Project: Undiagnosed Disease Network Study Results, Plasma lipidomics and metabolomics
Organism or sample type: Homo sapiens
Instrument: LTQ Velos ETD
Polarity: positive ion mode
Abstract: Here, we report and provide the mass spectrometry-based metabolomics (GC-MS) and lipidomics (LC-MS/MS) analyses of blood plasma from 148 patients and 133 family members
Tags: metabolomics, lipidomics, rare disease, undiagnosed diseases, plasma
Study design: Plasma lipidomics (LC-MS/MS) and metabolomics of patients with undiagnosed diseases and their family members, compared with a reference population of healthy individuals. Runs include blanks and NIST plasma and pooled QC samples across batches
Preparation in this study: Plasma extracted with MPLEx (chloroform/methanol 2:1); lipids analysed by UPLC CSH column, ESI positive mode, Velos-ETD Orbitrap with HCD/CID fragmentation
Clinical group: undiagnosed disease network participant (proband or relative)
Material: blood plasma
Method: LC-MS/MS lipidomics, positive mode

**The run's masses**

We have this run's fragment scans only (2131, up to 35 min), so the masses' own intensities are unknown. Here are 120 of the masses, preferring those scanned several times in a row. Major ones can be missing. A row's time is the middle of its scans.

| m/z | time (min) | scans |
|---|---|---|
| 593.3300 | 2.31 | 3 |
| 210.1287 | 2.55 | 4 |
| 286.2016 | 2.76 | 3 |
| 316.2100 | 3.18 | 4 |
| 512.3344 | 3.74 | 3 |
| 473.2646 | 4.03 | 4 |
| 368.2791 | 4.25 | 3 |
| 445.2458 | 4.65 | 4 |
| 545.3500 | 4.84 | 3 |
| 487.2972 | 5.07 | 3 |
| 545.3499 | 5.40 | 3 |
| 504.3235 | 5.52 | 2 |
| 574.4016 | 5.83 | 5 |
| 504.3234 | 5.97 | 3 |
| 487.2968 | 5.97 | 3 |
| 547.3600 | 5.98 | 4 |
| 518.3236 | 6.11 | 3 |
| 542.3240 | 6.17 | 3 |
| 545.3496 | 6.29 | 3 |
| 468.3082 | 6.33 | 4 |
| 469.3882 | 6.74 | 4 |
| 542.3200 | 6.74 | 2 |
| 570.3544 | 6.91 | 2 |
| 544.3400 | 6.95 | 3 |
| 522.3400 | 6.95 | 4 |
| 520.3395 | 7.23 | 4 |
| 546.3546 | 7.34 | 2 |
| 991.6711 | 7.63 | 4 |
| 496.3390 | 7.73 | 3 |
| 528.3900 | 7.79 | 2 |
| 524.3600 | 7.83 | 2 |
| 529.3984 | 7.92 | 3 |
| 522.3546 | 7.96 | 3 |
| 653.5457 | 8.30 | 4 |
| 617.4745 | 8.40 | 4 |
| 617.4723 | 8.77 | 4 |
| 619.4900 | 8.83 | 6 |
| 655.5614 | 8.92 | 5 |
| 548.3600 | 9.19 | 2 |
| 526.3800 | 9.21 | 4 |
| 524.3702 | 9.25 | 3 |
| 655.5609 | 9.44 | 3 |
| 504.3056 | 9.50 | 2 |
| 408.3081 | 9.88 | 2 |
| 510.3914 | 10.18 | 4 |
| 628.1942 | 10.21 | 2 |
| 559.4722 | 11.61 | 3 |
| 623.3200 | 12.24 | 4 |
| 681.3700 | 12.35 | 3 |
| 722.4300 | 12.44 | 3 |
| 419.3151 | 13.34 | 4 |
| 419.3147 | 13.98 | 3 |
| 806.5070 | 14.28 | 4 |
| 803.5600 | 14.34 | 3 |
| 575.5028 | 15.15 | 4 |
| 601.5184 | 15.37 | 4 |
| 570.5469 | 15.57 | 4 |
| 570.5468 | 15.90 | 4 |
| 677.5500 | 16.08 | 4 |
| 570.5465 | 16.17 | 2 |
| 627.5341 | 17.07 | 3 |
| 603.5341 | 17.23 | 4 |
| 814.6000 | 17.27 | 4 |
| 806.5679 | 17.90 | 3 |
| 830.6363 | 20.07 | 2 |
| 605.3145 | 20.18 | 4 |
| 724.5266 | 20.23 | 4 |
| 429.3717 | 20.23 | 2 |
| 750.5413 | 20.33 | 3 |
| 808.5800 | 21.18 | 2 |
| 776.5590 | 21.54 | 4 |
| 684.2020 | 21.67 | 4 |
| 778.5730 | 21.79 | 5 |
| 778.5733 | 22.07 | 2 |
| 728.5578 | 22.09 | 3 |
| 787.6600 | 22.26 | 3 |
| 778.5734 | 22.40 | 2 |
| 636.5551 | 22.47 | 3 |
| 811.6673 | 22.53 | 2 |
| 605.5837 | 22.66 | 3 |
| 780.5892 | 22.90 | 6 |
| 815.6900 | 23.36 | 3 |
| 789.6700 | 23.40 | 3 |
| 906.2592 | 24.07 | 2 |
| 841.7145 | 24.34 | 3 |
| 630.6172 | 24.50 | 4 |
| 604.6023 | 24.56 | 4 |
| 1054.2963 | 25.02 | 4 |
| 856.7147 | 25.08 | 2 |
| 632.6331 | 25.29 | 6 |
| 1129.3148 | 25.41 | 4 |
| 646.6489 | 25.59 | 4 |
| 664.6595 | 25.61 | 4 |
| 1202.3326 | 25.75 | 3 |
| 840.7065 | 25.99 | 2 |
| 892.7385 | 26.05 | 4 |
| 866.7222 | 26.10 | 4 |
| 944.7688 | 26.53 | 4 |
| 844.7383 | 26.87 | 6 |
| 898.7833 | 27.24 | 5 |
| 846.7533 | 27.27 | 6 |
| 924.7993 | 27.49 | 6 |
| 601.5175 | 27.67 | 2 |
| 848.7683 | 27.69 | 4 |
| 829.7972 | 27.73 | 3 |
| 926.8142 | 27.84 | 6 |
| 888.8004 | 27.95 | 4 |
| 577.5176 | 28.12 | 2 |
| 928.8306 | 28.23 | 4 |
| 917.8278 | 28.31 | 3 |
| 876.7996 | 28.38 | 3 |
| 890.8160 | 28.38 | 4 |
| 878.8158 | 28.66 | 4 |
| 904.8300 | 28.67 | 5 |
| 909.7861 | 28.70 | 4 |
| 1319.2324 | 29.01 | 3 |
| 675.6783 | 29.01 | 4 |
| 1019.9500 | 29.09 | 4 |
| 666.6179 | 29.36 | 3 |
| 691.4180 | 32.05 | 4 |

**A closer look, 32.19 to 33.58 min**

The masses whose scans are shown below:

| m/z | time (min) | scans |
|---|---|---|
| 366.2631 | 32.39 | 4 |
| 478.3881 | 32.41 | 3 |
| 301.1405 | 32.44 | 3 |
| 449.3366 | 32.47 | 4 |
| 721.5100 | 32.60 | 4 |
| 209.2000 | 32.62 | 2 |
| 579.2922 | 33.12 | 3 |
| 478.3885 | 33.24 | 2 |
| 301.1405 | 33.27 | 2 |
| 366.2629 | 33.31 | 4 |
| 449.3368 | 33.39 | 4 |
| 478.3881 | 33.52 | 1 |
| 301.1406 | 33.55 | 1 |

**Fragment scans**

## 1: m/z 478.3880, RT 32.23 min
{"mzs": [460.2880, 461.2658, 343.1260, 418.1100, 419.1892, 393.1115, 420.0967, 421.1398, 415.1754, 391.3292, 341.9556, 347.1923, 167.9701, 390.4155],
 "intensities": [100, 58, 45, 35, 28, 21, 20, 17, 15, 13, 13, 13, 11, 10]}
Tentative composition C29H52NO4+. Much of the strong signal is not assigned to this ion.

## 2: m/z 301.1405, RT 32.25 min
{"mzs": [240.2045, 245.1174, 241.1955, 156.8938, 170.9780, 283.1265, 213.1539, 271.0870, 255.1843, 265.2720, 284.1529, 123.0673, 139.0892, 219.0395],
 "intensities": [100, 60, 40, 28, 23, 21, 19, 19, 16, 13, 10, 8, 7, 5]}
Tentative composition C16H22NaO4+. This scan alone may not settle the call. Much of the strong signal is not assigned to this ion.

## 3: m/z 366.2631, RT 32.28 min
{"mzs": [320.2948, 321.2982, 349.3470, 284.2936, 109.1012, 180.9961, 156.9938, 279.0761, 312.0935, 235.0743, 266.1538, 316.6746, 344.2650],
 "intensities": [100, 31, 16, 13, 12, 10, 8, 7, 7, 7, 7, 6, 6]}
Tentative composition C21H36NO4+. This scan alone may not settle the call.

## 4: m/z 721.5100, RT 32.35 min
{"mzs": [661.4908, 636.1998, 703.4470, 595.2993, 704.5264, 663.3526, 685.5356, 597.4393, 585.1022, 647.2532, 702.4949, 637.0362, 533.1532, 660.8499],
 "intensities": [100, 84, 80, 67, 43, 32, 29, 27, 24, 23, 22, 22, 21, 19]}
Precursor loses HCl to 685.5356, C2H4O2 to 661.4908. Formula: undetermined. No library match.

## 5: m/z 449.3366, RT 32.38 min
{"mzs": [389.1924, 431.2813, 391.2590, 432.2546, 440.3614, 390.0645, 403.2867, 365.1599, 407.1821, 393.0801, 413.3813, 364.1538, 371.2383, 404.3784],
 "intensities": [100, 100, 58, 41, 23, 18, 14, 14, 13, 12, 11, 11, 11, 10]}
Tentative composition C26H45N2O4+. This scan alone may not settle the call. Much of the strong signal is not assigned to this ion.

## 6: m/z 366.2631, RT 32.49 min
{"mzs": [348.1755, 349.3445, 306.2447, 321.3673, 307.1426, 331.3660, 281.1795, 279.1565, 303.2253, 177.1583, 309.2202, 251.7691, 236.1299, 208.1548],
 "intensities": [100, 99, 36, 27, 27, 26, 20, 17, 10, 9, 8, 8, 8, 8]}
Tentative composition C21H36NO4+. This scan alone may not settle the call. Much of the strong signal is not assigned to this ion.

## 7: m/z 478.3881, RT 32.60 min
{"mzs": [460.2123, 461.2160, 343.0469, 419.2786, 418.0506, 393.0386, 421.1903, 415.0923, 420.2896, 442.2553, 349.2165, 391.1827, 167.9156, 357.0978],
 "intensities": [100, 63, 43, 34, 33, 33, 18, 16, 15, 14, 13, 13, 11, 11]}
Tentative composition C29H52NO4+. Much of the strong signal is not assigned to this ion.

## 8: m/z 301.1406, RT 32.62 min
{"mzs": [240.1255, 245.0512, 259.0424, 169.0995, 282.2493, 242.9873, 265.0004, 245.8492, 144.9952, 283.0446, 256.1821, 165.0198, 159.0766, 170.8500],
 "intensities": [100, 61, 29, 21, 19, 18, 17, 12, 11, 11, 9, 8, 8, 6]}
Tentative composition C16H22NaO4+. This scan alone may not settle the call. Much of the strong signal is not assigned to this ion.

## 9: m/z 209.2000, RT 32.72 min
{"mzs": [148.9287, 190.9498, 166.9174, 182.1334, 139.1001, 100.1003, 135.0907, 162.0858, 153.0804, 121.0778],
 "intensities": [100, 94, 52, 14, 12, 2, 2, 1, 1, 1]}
Likely siloxane background ion. This scan alone may not settle the call.

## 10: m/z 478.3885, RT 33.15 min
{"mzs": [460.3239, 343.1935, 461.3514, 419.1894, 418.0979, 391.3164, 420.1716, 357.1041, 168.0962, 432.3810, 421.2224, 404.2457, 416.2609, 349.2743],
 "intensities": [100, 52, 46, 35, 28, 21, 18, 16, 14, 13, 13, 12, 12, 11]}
Tentative composition C29H52NO4+. Much of the strong signal is not assigned to this ion.

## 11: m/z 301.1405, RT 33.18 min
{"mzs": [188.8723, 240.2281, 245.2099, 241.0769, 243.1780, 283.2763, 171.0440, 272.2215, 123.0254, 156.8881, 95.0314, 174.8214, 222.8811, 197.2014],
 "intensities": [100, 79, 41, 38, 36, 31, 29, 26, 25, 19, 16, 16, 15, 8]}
Tentative composition C16H22NaO4+. This scan alone may not settle the call. Much of the strong signal is not assigned to this ion.

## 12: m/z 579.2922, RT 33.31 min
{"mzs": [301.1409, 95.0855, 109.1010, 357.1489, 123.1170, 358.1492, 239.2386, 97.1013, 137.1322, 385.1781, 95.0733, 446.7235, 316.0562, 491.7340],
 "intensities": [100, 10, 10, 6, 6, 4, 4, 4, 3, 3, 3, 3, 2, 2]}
Tentative composition C32H44NaO8+.
Peaks: 95.0855: C7H11+; 97.1013: C7H13+; 109.1010: C8H13+; 123.1170: C9H15+; 301.1409: C16H22NaO4+

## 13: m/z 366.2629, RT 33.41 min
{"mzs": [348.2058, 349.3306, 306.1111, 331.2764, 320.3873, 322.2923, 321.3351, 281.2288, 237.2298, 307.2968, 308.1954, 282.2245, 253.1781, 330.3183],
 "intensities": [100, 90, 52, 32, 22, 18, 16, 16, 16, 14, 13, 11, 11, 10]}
Tentative composition C21H36NO4+. This scan alone may not settle the call. Much of the strong signal is not assigned to this ion.

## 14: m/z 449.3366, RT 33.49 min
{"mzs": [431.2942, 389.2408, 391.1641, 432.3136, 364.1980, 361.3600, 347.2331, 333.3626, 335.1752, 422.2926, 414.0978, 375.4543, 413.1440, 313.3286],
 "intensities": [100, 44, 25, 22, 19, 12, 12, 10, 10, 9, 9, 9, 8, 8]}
Tentative composition C26H45N2O4+. Much of the strong signal is not assigned to this ion.

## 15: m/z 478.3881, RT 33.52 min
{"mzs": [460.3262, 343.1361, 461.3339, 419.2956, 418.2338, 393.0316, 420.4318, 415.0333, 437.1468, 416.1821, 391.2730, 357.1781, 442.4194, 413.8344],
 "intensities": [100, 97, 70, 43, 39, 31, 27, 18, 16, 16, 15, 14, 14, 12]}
Tentative composition C29H52NO4+. This scan alone may not settle the call. Much of the strong signal is not assigned to this ion.

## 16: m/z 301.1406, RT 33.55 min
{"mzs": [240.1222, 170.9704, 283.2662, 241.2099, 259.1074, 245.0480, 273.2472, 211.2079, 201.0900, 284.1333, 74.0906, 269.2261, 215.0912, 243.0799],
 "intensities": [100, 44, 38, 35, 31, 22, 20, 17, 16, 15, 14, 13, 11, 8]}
Tentative composition C16H22NaO4+. This scan alone may not settle the call. Much of the strong signal is not assigned to this ion.

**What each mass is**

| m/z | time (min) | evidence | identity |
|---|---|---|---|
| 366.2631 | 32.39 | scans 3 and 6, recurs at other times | tentatively C21H36NO4+ (perhaps background, or a peak's tail) |
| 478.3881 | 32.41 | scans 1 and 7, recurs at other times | tentatively C29H52NO4+ (the spectrum may be mixed) (perhaps background, or a peak's tail) |
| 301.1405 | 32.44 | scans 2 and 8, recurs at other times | tentatively C16H22NaO4+ (the spectrum may be mixed) (perhaps background, or a peak's tail) |
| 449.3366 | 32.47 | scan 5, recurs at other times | tentatively C26H45N2O4+ (the spectrum may be mixed) (perhaps background, or a peak's tail) |
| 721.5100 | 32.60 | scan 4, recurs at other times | unknown (perhaps background, or a peak's tail) |
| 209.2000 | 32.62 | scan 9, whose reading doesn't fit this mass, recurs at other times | unknown (perhaps background, or a peak's tail) |
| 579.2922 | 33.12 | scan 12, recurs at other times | tentatively C32H44NaO8+ (perhaps background, or a peak's tail) |
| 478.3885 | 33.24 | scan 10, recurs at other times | tentatively C29H52NO4+ (the spectrum may be mixed) (perhaps background, or a peak's tail) |
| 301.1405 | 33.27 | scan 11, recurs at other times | tentatively C16H22NaO4+ (the spectrum may be mixed) (perhaps background, or a peak's tail) |
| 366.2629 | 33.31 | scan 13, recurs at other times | tentatively C21H36NO4+ (the spectrum may be mixed) (perhaps background, or a peak's tail) |
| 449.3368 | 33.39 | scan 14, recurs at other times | tentatively C26H45N2O4+ (the spectrum may be mixed) (perhaps background, or a peak's tail) |
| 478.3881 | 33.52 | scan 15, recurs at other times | tentatively C29H52NO4+ (the spectrum may be mixed) (perhaps background, or a peak's tail) |
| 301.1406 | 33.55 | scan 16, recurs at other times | tentatively C16H22NaO4+ (the spectrum may be mixed) (perhaps background, or a peak's tail) |